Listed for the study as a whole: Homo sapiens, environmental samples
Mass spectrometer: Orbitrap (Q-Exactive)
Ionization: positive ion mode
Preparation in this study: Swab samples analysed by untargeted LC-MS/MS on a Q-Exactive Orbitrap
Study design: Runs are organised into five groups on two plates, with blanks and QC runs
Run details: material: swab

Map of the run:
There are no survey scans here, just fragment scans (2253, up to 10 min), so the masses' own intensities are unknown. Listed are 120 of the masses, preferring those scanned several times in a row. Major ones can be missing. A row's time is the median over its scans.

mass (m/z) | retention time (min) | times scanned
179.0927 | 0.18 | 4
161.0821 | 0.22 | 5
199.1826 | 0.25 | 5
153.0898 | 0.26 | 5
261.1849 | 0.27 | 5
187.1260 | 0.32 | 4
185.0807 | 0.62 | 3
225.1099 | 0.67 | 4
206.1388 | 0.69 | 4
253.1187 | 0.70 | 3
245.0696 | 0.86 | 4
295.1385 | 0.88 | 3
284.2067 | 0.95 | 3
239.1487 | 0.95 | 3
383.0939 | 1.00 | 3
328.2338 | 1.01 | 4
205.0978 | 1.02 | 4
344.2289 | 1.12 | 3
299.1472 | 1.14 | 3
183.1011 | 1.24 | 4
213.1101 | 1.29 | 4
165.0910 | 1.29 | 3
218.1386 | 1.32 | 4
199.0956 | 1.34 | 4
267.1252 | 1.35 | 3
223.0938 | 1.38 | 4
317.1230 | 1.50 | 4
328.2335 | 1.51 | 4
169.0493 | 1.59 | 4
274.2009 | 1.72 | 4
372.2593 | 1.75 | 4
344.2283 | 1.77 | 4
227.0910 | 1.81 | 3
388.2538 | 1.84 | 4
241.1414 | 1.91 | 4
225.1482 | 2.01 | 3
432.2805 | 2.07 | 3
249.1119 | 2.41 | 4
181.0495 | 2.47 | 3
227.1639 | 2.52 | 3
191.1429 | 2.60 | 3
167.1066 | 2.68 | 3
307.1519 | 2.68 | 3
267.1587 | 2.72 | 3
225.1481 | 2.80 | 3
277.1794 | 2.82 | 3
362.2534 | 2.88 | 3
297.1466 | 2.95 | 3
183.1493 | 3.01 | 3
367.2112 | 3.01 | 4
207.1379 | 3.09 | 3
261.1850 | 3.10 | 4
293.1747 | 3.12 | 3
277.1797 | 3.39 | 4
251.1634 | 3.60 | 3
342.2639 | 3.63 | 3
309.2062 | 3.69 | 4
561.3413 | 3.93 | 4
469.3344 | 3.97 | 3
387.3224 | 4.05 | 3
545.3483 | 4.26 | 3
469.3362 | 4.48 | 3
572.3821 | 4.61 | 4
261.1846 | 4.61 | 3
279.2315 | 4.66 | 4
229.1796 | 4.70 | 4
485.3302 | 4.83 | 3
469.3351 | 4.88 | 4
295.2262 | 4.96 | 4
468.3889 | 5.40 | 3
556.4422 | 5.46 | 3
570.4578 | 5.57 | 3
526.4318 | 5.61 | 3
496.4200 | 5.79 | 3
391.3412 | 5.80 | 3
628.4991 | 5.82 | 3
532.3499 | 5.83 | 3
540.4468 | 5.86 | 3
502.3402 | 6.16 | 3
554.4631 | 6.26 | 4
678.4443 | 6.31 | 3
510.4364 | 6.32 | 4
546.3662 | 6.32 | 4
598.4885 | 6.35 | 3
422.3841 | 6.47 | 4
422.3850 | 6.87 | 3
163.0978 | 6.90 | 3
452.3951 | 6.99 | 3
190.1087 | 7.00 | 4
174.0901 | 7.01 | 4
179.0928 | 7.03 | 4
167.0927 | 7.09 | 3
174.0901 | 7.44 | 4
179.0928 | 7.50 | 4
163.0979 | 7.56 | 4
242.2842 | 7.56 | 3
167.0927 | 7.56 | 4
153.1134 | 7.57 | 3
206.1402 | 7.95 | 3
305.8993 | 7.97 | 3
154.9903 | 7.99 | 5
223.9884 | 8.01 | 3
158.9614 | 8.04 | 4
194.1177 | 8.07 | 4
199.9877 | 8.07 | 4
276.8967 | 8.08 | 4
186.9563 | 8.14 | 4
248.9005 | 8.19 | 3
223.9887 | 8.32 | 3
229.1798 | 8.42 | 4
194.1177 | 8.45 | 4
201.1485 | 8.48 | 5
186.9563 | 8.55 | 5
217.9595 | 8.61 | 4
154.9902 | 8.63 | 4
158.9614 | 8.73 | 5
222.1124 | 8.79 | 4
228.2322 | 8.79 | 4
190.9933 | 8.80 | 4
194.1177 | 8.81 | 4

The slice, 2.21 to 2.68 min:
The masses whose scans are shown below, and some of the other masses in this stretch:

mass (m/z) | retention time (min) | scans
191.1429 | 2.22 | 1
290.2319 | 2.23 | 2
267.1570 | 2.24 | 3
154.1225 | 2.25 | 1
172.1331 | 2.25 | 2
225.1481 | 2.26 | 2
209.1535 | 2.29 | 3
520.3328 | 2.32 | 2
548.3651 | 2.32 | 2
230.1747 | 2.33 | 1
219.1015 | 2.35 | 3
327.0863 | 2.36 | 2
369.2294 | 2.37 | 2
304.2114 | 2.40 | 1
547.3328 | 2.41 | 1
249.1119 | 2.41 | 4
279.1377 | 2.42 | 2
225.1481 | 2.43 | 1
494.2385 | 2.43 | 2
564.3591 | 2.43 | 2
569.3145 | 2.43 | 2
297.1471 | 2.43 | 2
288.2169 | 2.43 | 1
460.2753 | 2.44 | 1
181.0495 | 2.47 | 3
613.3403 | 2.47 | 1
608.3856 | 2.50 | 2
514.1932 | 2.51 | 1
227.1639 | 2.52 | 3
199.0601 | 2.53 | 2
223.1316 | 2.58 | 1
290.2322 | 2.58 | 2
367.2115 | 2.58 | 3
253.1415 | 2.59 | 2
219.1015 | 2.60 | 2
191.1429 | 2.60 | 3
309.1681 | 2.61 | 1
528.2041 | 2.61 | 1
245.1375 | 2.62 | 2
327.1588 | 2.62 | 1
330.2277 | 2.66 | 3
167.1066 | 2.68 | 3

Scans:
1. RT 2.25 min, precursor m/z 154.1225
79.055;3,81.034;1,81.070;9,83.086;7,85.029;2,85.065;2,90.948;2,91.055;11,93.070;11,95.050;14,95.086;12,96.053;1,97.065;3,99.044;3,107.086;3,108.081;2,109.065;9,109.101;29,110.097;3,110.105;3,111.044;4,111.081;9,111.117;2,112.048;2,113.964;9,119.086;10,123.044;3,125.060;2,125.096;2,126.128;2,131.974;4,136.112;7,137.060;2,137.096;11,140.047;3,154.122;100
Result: Composition C9H16NO+; not identified further.
Annotated peaks: 79.055 C6H7+ loss of C3H9NO; 81.034 C5H5O+ loss of C4H11N; 81.070 C6H9+ loss of C3H7NO; 83.086 C6H11+ loss of C3H5NO; 85.065 C5H9O+ loss of C4H7N; 91.055 C7H7+; 93.070 C7H9+ loss of C2H7NO; 95.050 C6H7O+ loss of C3H9N; 95.086 C7H11+ loss of C2H5NO; 97.065 C6H9O+ loss of C3H7N; 107.086 C8H11+ loss of CH5NO; 108.081 C7H10N+ loss of C2H6O; 109.065 C7H9O+ loss of C2H7N; 109.101 C8H13+ loss of CH3NO; 110.097 C7H12N+ loss of C2H4O; 111.081 C7H11O+ loss of C2H5N; 111.117 C8H15+ loss of HNCO; 119.086 C9H11+ loss of H2O + NH3; 125.096 C8H13O+ loss of CH3N; 126.128 C8H16N+ loss of CO; 136.112 C9H14N+ loss of H2O; 137.096 C9H13O+ loss of NH3; 154.122 precursor

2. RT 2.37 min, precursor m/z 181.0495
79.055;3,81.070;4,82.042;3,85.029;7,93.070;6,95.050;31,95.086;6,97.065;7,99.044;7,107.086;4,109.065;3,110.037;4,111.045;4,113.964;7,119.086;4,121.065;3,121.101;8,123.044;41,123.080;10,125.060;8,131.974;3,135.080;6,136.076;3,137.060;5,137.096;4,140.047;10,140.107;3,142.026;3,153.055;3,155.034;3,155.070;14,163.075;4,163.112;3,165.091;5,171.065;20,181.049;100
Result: Composition C9H9O4+; not identified further. Possibly formed in the source.
Annotated peaks: 79.055 C6H7+ loss of C3H2O4; 81.070 C6H9+ loss of C3O4; 85.029 C4H5O2+ loss of C5H4O2; 93.070 C7H9+ loss of C2O4; 95.050 C6H7O+ loss of C3H2O3; 97.065 C6H9O+ loss of C3O3; 99.044 C5H7O2+ loss of C4H2O2; 109.065 C7H9O+ loss of C2O3; 110.037 C6H6O2+•; 111.045 C6H7O2+ loss of C3H2O2; 123.044 C7H7O2+ loss of C2H2O2; 125.060 C7H9O2+ loss of C2O2; 137.060 C8H9O2+ loss of CO2; 140.047 C7H8O3+•; 153.055 C8H9O3+ loss of CO; 155.034 C7H7O4+ loss of C2H2; 181.049 precursor

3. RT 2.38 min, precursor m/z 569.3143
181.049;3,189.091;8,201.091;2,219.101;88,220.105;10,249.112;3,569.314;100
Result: dodecaethylene glycol, OCCOCCOCCOCCOCCOCCOCCOCCOCCOCCOCCOCCO; C24H50O13, [M+Na]+. No standard was run. Likely class: Organooxygen compounds. Another ion of the same compound would help confirm this.
Annotated peaks: 189.091 C12H13O2+; 219.101 C13H15O3+; 569.314 precursor

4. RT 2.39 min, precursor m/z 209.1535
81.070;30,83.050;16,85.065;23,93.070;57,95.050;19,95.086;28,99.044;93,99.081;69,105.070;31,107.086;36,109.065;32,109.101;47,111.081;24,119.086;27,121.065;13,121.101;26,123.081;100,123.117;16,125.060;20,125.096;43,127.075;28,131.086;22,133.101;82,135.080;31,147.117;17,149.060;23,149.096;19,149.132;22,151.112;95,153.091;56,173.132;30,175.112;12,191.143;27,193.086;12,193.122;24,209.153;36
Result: Composition C13H21O2+; not identified further.
Annotated peaks: 81.070 C6H9+ loss of C7H12O2; 83.050 C5H7O+ loss of C8H14O; 85.065 C5H9O+ loss of C8H12O; 93.070 C7H9+ loss of C6H12O2; 95.050 C6H7O+ loss of C7H14O; 95.086 C7H11+ loss of C6H10O2; 99.044 C5H7O2+ loss of C8H14; 99.081 C6H11O+ loss of C7H10O; 105.070 C8H9+ loss of C5H12O2; 107.086 C8H11+ loss of C5H10O2; 109.065 C7H9O+ loss of C6H12O; 109.101 C8H13+ loss of C5H8O2; 111.081 C7H11O+ loss of C6H10O; 119.086 C9H11+ loss of C4H10O2; 121.065 C8H9O+ loss of C5H12O; 121.101 C9H13+ loss of C4H8O2; 123.117 C9H15+ loss of C4H6O2; 125.060 C7H9O2+ loss of C6H12; 125.096 C8H13O+ loss of C5H8O; 127.075 C7H11O2+ loss of C6H10; 131.086 C10H11+; 133.101 C10H13+ loss of C3H8O2; 135.080 C9H11O+ loss of C4H10O; 147.117 C11H15+ loss of C2H6O2; 149.096 C10H13O+ loss of C3H8O; 149.132 C11H17+ loss of C2H4O2; 151.112 C10H15O+ loss of C3H6O; 153.091 C9H13O2+ loss of C4H8; 173.132 C13H17+ loss of 2 H2O; 175.112 C12H15O+; 191.143 C13H19O+ loss of H2O; 193.122 C12H17O2+ loss of CH4; 209.153 precursor

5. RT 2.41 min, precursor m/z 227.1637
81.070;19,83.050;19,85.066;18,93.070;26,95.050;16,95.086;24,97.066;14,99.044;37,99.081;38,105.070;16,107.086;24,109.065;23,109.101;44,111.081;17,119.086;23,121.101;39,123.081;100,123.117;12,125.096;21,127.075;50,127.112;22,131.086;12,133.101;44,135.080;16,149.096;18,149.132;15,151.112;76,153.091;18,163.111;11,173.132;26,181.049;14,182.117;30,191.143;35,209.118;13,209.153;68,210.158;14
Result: Level 3: related to the [M+H]+ ion of 7-methylidene-10-oxo-4-propan-2-ylundec-5-enoic acid, C=C(C=CC(CCC(=O)O)C(C)C)CCC(C)=O, with -C2H2 (-26.0157 Da). So [M+H]+ of C13H22O3. The link is tentative.
Annotated peaks: 81.070 C6H9+ loss of C7H14O3; 83.050 C5H7O+ loss of C8H16O2; 93.070 C7H9+ loss of C6H14O3; 95.050 C6H7O+ loss of C7H16O2; 95.086 C7H11+ loss of C6H12O3; 99.044 C5H7O2+ loss of C8H16O; 105.070 C8H9+; 107.086 C8H11+ loss of C5H12O3; 109.065 C7H9O+ loss of C6H14O2; 109.101 C8H13+ loss of C5H10O3; 111.081 C7H11O+ loss of C6H12O2; 119.086 C9H11+; 121.101 C9H13+ loss of C4H10O3; 123.117 C9H15+ loss of C4H8O3; 127.075 C7H11O2+ loss of C6H12O; 127.112 C8H15O+ loss of C5H8O2; 131.086 C10H11+; 133.101 C10H13+; 149.096 C10H13O+; 149.132 C11H17+ loss of C2H6O3; 151.112 C10H15O+ loss of C3H8O2; 153.091 C9H13O2+ loss of C4H10O; 163.111 C11H15O+; 173.132 C13H17+ loss of 3 H2O; 191.143 C13H19O+ loss of 2 H2O; 209.153 C13H21O2+ loss of H2O

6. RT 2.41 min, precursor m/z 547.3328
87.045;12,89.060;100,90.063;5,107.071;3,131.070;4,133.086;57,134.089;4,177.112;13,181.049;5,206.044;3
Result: Appears at about the same time as scan 3, and the two masses fit one molecule, C24H50O13, as [M+Na]+ there and [M+H]+ here. Likely dodecaethylene glycol, OCCOCCOCCOCCOCCOCCOCCOCCOCCOCCOCCOCCO (C24H50O13, [M+H]+). Likely class: Organooxygen compounds.
Candidates for C24H50O13 [M+H]+, with the chance of each: dodecaethylene glycol, OCCOCCOCCOCCOCCOCCOCCOCCOCCOCCOCCOCCO, p=0.83; something else, p=0.17
Annotated peaks: 87.045 C4H7O2+; 89.060 C4H9O2+ (piece *CCOCCO); 133.086 C6H13O3+ (piece *CCOCCOCCO); 177.112 C8H17O4+ (piece *CCOCCOCCOCCO); 181.049 C9H9O4+

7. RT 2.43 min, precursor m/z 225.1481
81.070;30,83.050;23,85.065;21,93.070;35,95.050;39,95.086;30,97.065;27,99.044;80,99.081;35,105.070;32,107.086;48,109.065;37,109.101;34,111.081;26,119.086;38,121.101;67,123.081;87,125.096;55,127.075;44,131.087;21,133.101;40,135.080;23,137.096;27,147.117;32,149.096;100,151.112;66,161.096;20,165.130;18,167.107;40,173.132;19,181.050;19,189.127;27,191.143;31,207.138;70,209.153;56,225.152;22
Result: Composition C13H21O3+; not identified further.
Annotated peaks: 81.070 C6H9+ loss of C7H12O3; 83.050 C5H7O+ loss of C8H14O2; 85.065 C5H9O+ loss of C8H12O2; 93.070 C7H9+ loss of C6H12O3; 95.050 C6H7O+ loss of C7H14O2; 95.086 C7H11+ loss of C6H10O3; 97.065 C6H9O+ loss of C7H12O2; 99.044 C5H7O2+ loss of C8H14O; 99.081 C6H11O+ loss of C7H10O2; 105.070 C8H9+ loss of C5H12O3; 107.086 C8H11+ loss of C5H10O3; 109.065 C7H9O+ loss of C6H12O2; 109.101 C8H13+ loss of C5H8O3; 111.081 C7H11O+ loss of C6H10O2; 119.086 C9H11+ loss of C4H10O3; 121.101 C9H13+ loss of C4H8O3; 125.096 C8H13O+ loss of C5H8O2; 127.075 C7H11O2+ loss of C6H10O; 133.101 C10H13+ loss of C3H8O3; 135.080 C9H11O+ loss of C4H10O2; 137.096 C9H13O+ loss of C4H8O2; 147.117 C11H15+ loss of C2H6O3; 149.096 C10H13O+ loss of C3H8O2; 151.112 C10H15O+ loss of C3H6O2; 161.096 C11H13O+; 167.107 C10H15O2+ loss of C3H6O; 189.127 C13H17O+ loss of 2 H2O; 207.138 C13H19O2+ loss of H2O

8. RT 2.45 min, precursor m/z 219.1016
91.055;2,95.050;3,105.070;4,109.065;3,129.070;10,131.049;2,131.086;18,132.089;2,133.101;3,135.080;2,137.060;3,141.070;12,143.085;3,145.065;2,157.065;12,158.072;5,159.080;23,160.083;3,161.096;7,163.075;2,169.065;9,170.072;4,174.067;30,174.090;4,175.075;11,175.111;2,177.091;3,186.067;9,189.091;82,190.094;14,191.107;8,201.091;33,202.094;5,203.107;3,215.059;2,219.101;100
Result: Composition C13H15O3+; not identified further.
Annotated peaks: 105.070 C8H9+ loss of C5H6O3; 129.070 C10H9+ loss of C3H6O3; 131.086 C10H11+ loss of C3H4O3; 141.070 C11H9+ loss of C2H6O3; 157.065 C11H9O+ loss of C2H6O2; 159.080 C11H11O+ loss of C2H4O2; 161.096 C11H13O+ loss of C2H2O2; 169.065 C12H9O+; 174.067 C11H10O2+•; 175.075 C11H11O2+ loss of C2H4O; 186.067 C12H10O2+•; 189.091 C12H13O2+ loss of CH2O; 191.107 C12H15O2+ loss of CO; 201.091 C13H13O2+ loss of H2O; 219.101 precursor

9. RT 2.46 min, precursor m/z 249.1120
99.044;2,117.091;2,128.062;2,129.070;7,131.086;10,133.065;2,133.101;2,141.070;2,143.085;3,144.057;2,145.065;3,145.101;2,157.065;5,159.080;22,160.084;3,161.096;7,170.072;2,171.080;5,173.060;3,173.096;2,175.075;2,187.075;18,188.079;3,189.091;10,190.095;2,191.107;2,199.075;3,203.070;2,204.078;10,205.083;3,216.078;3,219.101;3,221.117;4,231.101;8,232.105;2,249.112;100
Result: Composition C14H17O4+; not identified further.
Annotated peaks: 99.044 C5H7O2+ loss of C9H10O2; 117.091 C6H13O2+ loss of C8H4O2; 128.062 C10H8+•; 129.070 C10H9+ loss of C4H8O4; 131.086 C10H11+ loss of C4H6O4; 133.065 C9H9O+ loss of C5H8O3; 133.101 C10H13+ loss of C4H4O4; 141.070 C11H9+ loss of C3H8O4; 143.085 C11H11+ loss of C3H6O4; 145.065 C10H9O+ loss of C4H8O3; 145.101 C11H13+ loss of C3H4O4; 157.065 C11H9O+ loss of C3H8O3; 159.080 C11H11O+ loss of C3H6O3; 161.096 C11H13O+ loss of C3H4O3; 170.072 C12H10O+•; 171.080 C12H11O+ loss of C2H6O3; 173.060 C11H9O2+ loss of C3H8O2; 173.096 C12H13O+ loss of C2H4O3; 175.075 C11H11O2+ loss of C3H6O2; 187.075 C12H11O2+ loss of C2H6O2; 189.091 C12H13O2+ loss of C2H4O2; 191.107 C12H15O2+ loss of C2H2O2; 199.075 C13H11O2+; 203.070 C12H11O3+ loss of C2H6O; 204.078 C12H12O3+•; 216.078 C13H12O3+•; 219.101 C13H15O3+ loss of CH2O; 221.117 C13H17O3+ loss of CO; 231.101 C14H15O3+ loss of H2O; 249.112 precursor

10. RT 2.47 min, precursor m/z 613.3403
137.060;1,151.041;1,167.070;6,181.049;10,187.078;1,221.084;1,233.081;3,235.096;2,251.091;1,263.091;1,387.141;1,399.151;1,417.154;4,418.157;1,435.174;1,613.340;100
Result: HO-PEG13-OH, OCCOCCOCCOCCOCCOCCOCCOCCOCCOCCOCCOCCOCCO; C26H54O14, [M+Na]+. No standard was run. Likely class: Organooxygen compounds. Another ion of the same compound would help confirm this.
Annotated peaks: 137.060 C8H9O2+; 167.070 C9H11O3+; 181.049 C9H9O4+; 233.081 C13H13O4+; 235.096 C13H15O4+; 251.091 C13H15O5+; 263.091 C14H15O5+; 613.340 precursor

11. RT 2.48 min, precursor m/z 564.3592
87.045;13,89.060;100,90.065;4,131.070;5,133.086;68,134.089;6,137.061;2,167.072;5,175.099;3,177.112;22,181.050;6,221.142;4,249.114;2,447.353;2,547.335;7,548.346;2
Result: Elutes with scan 3, and the two masses fit one molecule, C24H50O13, as [M+Na]+ there and [M+NH4]+ here. Level 2: dodecaethylene glycol | C24H50O13 | [M+NH4]+ | OCCOCCOCCOCCOCCOCCOCCOCCOCCOCCOCCOCCO. Belongs to Organic oxygen compounds > Organooxygen compounds.
Annotated peaks: 87.045 C4H7O2+; 89.060 C4H9O2+ (piece *CCOCCO); 131.070 C6H11O3+; 133.086 C6H13O3+ (piece *CCOCCOCCO); 177.112 C8H17O4+ (piece *CCOCCOCCOCCO)

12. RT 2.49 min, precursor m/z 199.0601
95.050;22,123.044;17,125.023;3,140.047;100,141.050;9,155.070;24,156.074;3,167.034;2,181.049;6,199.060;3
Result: [M+H]+, C9H10O5, COc1cc(C(=O)O)cc(OC)c1O, Syringic acid [level 2] No standard was run, so an isomer is possible. Class: Benzene and substituted derivatives.
Annotated peaks: 95.050 C6H7O+ loss of C3H4O4; 123.044 C7H7O2+ loss of C2H4O3; 125.023 C6H5O3+ loss of C3H6O2; 140.047 C7H8O3+•; 155.070 C8H11O3+ loss of CO2; 167.034 C8H7O4+ loss of CH4O; 181.049 C9H9O4+ loss of H2O; 199.060 precursor

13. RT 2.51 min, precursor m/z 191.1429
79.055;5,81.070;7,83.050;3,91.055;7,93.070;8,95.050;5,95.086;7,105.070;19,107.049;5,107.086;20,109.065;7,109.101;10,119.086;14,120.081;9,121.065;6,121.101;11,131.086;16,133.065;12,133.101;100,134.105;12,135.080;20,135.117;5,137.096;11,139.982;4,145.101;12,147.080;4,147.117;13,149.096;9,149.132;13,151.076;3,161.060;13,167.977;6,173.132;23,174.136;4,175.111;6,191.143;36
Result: Composition C13H19O+; not identified further.
Annotated peaks: 79.055 C6H7+ loss of C7H12O; 81.070 C6H9+ loss of C7H10O; 91.055 C7H7+ loss of C6H12O; 93.070 C7H9+ loss of C6H10O; 95.050 C6H7O+ loss of C7H12; 95.086 C7H11+ loss of C6H8O; 105.070 C8H9+ loss of C5H10O; 107.049 C7H7O+ loss of C6H12; 107.086 C8H11+ loss of C5H8O; 109.065 C7H9O+ loss of C6H10; 109.101 C8H13+ loss of C5H6O; 119.086 C9H11+ loss of C4H8O; 121.065 C8H9O+ loss of C5H10; 121.101 C9H13+ loss of C4H6O; 131.086 C10H11+ loss of C3H8O; 133.065 C9H9O+ loss of C4H10; 133.101 C10H13+ loss of C3H6O; 135.080 C9H11O+ loss of C4H8; 135.117 C10H15+ loss of C3H4O; 137.096 C9H13O+ loss of C4H6; 145.101 C11H13+ loss of C2H6O; 147.080 C10H11O+ loss of C3H8; 147.117 C11H15+ loss of C2H4O; 149.096 C10H13O+ loss of C3H6; 149.132 C11H17+ loss of C2H2O; 173.132 C13H17+ loss of H2O; 175.111 C12H15O+ loss of CH4; 191.143 precursor

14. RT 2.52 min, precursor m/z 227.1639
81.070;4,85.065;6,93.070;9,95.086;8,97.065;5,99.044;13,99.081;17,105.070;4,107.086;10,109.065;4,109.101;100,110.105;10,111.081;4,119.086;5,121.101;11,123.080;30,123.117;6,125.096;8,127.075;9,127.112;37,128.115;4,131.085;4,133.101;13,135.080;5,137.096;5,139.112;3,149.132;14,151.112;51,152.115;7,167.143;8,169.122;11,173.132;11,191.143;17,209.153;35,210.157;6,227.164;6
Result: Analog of 7-methylidene-10-oxo-4-propan-2-ylundec-5-enoic acid (C=C(C=CC(CCC(=O)O)C(C)C)CCC(C)=O); mass difference -26.0157, -C2H2. Likely C13H22O3, observed as [M+H]+. The link is tentative.
Annotated peaks: 81.070 C6H9+ loss of C7H14O3; 85.065 C5H9O+ loss of C8H14O2; 93.070 C7H9+ loss of C6H14O3; 95.086 C7H11+ loss of C6H12O3; 97.065 C6H9O+ loss of C7H14O2; 99.044 C5H7O2+ loss of C8H16O; 105.070 C8H9+; 107.086 C8H11+ loss of C5H12O3; 109.065 C7H9O+ loss of C6H14O2; 109.101 C8H13+ loss of C5H10O3; 111.081 C7H11O+ loss of C6H12O2; 119.086 C9H11+; 121.101 C9H13+ loss of C4H10O3; 123.117 C9H15+ loss of C4H8O3; 127.075 C7H11O2+ loss of C6H12O; 127.112 C8H15O+ loss of C5H8O2; 131.085 C10H11+; 133.101 C10H13+; 137.096 C9H13O+ loss of C4H10O2; 139.112 C9H15O+ loss of C4H8O2; 149.132 C11H17+ loss of C2H6O3; 151.112 C10H15O+ loss of C3H8O2; 167.143 C11H19O+ loss of C2H4O2; 169.122 C10H17O2+ loss of C3H6O; 173.132 C13H17+ loss of 3 H2O; 191.143 C13H19O+ loss of 2 H2O; 209.153 C13H21O2+ loss of H2O; 227.164 precursor

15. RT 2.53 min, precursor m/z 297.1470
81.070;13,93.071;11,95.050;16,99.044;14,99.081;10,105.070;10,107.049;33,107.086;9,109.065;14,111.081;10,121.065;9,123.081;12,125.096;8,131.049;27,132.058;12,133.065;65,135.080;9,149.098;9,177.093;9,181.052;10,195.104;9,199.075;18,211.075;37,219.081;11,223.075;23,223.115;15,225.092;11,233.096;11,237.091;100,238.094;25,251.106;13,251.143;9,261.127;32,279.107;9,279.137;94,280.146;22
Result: Ion C19H21O3+, likely [M+H]+ of C19H20O3; structure open.
Annotated peaks: 81.070 C6H9+; 95.050 C6H7O+; 99.044 C5H7O2+ loss of C14H14O; 99.081 C6H11O+ loss of C13H10O2; 105.070 C8H9+ loss of C11H12O3; 107.049 C7H7O+ loss of C12H14O2; 107.086 C8H11+ loss of C11H10O3; 109.065 C7H9O+ loss of C12H12O2; 111.081 C7H11O+ loss of C12H10O2; 121.065 C8H9O+ loss of C11H12O2; 125.096 C8H13O+ loss of C11H8O2; 131.049 C9H7O+ loss of C10H14O2; 132.058 C9H8O+•; 133.065 C9H9O+ loss of C10H12O2; 135.080 C9H11O+ loss of C10H10O2; 199.075 C13H11O2+ loss of C6H10O; 211.075 C14H11O2+ loss of C5H10O; 219.081 C16H11O+; 223.075 C15H11O2+ loss of C4H10O; 225.092 C15H13O2+ loss of C4H8O; 233.096 C17H13O+; 237.091 C16H13O2+ loss of C3H8O; 251.106 C17H15O2+ loss of C2H6O; 251.143 C18H19O+ loss of CH2O2; 261.127 C19H17O+ loss of 2 H2O; 279.137 C19H19O2+ loss of H2O; 280.146 C19H20O2+•

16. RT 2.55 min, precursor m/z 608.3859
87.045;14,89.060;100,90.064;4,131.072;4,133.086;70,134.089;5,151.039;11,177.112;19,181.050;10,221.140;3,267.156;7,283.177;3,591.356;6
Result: Elutes with scan 10, and the two masses fit one molecule, C26H54O14, as [M+Na]+ there and [M+NH4]+ here. Formula C26H54O14, ion [M+NH4]+. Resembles HO-PEG13-OH (C(COCCOCCOCCOCCOCCOCCOCCOCCOCCO)OCCOCCOCCO) but not peak for peak; possibly an isomer.
Annotated peaks: 87.045 C4H7O2+; 89.060 C4H9O2+; 133.086 C6H13O3+; 177.112 C8H17O4+

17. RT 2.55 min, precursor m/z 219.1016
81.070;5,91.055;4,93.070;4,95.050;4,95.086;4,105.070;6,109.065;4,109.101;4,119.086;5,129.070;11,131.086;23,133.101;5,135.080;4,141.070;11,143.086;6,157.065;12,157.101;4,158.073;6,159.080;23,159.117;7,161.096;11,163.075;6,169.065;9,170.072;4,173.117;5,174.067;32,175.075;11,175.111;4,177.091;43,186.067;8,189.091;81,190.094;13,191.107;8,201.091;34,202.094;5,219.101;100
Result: Composition C13H15O3+; not identified further.
Annotated peaks: 81.070 C6H9+ loss of C7H6O3; 91.055 C7H7+ loss of C6H8O3; 93.070 C7H9+ loss of C6H6O3; 95.050 C6H7O+ loss of C7H8O2; 95.086 C7H11+ loss of C6H4O3; 105.070 C8H9+ loss of C5H6O3; 109.065 C7H9O+ loss of C6H6O2; 119.086 C9H11+ loss of C4H4O3; 129.070 C10H9+ loss of C3H6O3; 131.086 C10H11+ loss of C3H4O3; 133.101 C10H13+ loss of C3H2O3; 135.080 C9H11O+ loss of C4H4O2; 141.070 C11H9+ loss of C2H6O3; 143.086 C11H11+ loss of C2H4O3; 157.065 C11H9O+ loss of C2H6O2; 157.101 C12H13+ loss of CH2O3; 159.080 C11H11O+ loss of C2H4O2; 161.096 C11H13O+ loss of C2H2O2; 163.075 C10H11O2+ loss of C3H4O; 169.065 C12H9O+; 174.067 C11H10O2+•; 175.075 C11H11O2+ loss of C2H4O; 175.111 C12H15O+ loss of CO2; 177.091 C11H13O2+ loss of C2H2O; 186.067 C12H10O2+•; 189.091 C12H13O2+ loss of CH2O; 191.107 C12H15O2+ loss of CO; 201.091 C13H13O2+ loss of H2O; 219.101 precursor

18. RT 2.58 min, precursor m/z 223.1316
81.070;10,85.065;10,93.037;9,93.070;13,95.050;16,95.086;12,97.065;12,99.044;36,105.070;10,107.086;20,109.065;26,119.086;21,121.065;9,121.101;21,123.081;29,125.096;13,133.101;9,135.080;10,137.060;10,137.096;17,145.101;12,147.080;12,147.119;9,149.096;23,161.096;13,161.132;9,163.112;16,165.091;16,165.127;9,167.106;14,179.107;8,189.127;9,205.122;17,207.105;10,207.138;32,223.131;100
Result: Level 3: related to the [M+H-2H2O]+ ion of Dihydroartemisinin, CC1CCC2C(C)C(O)OC3OC4(C)CCC1C32OO4, with -C2H2 (-26.0157 Da). Ion formula C13H19O3+. The formula is firmer than the structure.
Annotated peaks: 81.070 C6H9+ loss of C7H10O3; 93.070 C7H9+ loss of C6H10O3; 95.050 C6H7O+ loss of C7H12O2; 95.086 C7H11+ loss of C6H8O3; 97.065 C6H9O+ loss of C7H10O2; 99.044 C5H7O2+ loss of C8H12O; 105.070 C8H9+ loss of C5H10O3; 107.086 C8H11+ loss of C5H8O3; 109.065 C7H9O+ loss of C6H10O2; 119.086 C9H11+ loss of C4H8O3; 121.065 C8H9O+ loss of C5H10O2; 121.101 C9H13+ loss of C4H6O3; 133.101 C10H13+ loss of C3H6O3; 135.080 C9H11O+ loss of C4H8O2; 137.060 C8H9O2+ loss of C5H10O; 137.096 C9H13O+ loss of C4H6O2; 145.101 C11H13+ loss of C2H6O3; 147.080 C10H11O+ loss of C3H8O2; 149.096 C10H13O+ loss of C3H6O2; 161.096 C11H13O+ loss of C2H6O2; 161.132 C12H17+ loss of CH2O3; 163.112 C11H15O+ loss of C2H4O2; 165.091 C10H13O2+ loss of C3H6O; 179.107 C11H15O2+ loss of C2H4O; 205.122 C13H17O2+ loss of H2O; 223.131 precursor

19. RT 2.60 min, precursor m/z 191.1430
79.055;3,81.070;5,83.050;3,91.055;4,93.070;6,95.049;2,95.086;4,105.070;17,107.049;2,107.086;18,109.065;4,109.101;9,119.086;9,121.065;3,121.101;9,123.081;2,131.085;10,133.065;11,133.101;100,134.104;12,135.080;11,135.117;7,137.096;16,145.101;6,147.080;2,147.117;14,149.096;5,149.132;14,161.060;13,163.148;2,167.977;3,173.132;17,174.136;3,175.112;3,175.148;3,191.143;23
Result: Composition C13H19O+; not identified further.
Annotated peaks: 81.070 C6H9+ loss of C7H10O; 93.070 C7H9+ loss of C6H10O; 95.086 C7H11+ loss of C6H8O; 105.070 C8H9+ loss of C5H10O; 107.086 C8H11+ loss of C5H8O; 109.065 C7H9O+ loss of C6H10; 109.101 C8H13+ loss of C5H6O; 119.086 C9H11+ loss of C4H8O; 121.101 C9H13+ loss of C4H6O; 131.085 C10H11+ loss of C3H8O; 133.065 C9H9O+ loss of C4H10; 133.101 C10H13+ loss of C3H6O; 135.080 C9H11O+ loss of C4H8; 135.117 C10H15+ loss of C3H4O; 137.096 C9H13O+ loss of C4H6; 145.101 C11H13+ loss of C2H6O; 147.117 C11H15+ loss of C2H4O; 149.096 C10H13O+ loss of C3H6; 149.132 C11H17+ loss of C2H2O; 173.132 C13H17+ loss of H2O; 191.143 precursor

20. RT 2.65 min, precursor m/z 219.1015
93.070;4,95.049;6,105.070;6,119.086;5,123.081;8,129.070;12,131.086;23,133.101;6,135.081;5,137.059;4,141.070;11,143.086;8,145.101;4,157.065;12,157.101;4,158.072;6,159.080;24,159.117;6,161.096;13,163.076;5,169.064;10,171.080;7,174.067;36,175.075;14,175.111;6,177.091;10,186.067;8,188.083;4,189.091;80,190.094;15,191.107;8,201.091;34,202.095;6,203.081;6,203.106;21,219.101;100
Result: Composition C13H15O3+; not identified further.
Annotated peaks: 93.070 C7H9+ loss of C6H6O3; 95.049 C6H7O+ loss of C7H8O2; 105.070 C8H9+ loss of C5H6O3; 119.086 C9H11+ loss of C4H4O3; 129.070 C10H9+ loss of C3H6O3; 131.086 C10H11+ loss of C3H4O3; 133.101 C10H13+ loss of C3H2O3; 135.081 C9H11O+ loss of C4H4O2; 137.059 C8H9O2+ loss of C5H6O; 141.070 C11H9+ loss of C2H6O3; 143.086 C11H11+ loss of C2H4O3; 145.101 C11H13+ loss of C2H2O3; 157.065 C11H9O+ loss of C2H6O2; 157.101 C12H13+ loss of CH2O3; 159.080 C11H11O+ loss of C2H4O2; 161.096 C11H13O+ loss of C2H2O2; 163.076 C10H11O2+ loss of C3H4O; 169.064 C12H9O+; 171.080 C12H11O+ loss of CH4O2; 174.067 C11H10O2+•; 175.075 C11H11O2+ loss of C2H4O; 175.111 C12H15O+ loss of CO2; 177.091 C11H13O2+ loss of C2H2O; 186.067 C12H10O2+•; 189.091 C12H13O2+ loss of CH2O; 191.107 C12H15O2+ loss of CO; 201.091 C13H13O2+ loss of H2O; 219.101 precursor

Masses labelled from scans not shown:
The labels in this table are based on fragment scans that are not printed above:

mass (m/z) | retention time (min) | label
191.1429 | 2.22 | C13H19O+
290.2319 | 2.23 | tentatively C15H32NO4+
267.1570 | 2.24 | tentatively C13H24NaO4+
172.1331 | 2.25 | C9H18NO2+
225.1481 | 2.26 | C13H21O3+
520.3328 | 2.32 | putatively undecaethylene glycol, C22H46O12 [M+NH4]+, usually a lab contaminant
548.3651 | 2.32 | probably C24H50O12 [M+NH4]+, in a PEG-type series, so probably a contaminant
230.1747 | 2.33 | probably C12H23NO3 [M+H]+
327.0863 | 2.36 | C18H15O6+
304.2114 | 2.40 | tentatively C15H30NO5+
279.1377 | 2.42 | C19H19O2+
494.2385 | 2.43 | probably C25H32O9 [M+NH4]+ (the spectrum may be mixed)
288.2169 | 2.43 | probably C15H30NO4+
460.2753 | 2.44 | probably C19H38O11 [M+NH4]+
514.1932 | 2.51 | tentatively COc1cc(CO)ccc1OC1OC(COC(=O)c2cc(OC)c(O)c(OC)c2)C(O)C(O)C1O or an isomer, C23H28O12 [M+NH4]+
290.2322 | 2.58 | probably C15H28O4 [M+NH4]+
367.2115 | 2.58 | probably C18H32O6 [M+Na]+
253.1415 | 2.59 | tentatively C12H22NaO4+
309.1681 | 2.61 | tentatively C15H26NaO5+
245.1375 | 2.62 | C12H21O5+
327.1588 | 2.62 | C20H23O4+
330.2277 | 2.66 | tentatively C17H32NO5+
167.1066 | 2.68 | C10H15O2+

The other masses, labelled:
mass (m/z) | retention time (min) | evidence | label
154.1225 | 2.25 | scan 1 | C9H16NO+
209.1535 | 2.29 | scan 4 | C13H21O2+
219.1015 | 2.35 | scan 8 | C13H15O3+
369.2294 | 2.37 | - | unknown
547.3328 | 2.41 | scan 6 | likely dodecaethylene glycol, C24H50O13 [M+H]+, usually a lab contaminant
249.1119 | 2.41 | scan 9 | C14H17O4+
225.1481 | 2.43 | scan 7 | C13H21O3+
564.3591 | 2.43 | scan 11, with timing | probably [M+NH4]+ of the molecule that gives 547.3328 (likely dodecaethylene glycol), usually a lab contaminant
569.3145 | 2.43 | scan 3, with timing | probably [M+Na]+ of the molecule that gives 547.3328 (likely dodecaethylene glycol), usually a lab contaminant
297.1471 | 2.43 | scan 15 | probably C19H20O3 [M+H]+
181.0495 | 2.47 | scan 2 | C9H9O4+
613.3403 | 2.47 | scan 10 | likely HO-PEG13-OH, C26H54O14 [M+Na]+, usually a lab contaminant
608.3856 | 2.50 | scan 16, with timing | probably [M+NH4]+ of the molecule that gives 613.3403 (likely HO-PEG13-OH), usually a lab contaminant
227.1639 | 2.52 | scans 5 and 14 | probably C13H22O3 [M+H]+
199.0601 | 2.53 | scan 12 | putatively Syringic acid, C9H10O5 [M+H]+
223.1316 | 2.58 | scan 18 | C13H19O3+
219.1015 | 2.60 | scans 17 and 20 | C13H15O3+
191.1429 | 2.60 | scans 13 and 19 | C13H19O+
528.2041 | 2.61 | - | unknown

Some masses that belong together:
- At 2.41 min, 3 masses probably come from one molecule, likely dodecaethylene glycol (C24H50O13), usually a lab contaminant: 547.3328 [M+H]+, 569.3145 [M+Na]+ and 564.3591 [M+NH4]+.
- At 2.47 min, 2 masses probably come from one molecule, likely HO-PEG13-OH (C26H54O14), usually a lab contaminant: 613.3403 [M+Na]+ and 608.3856 [M+NH4]+.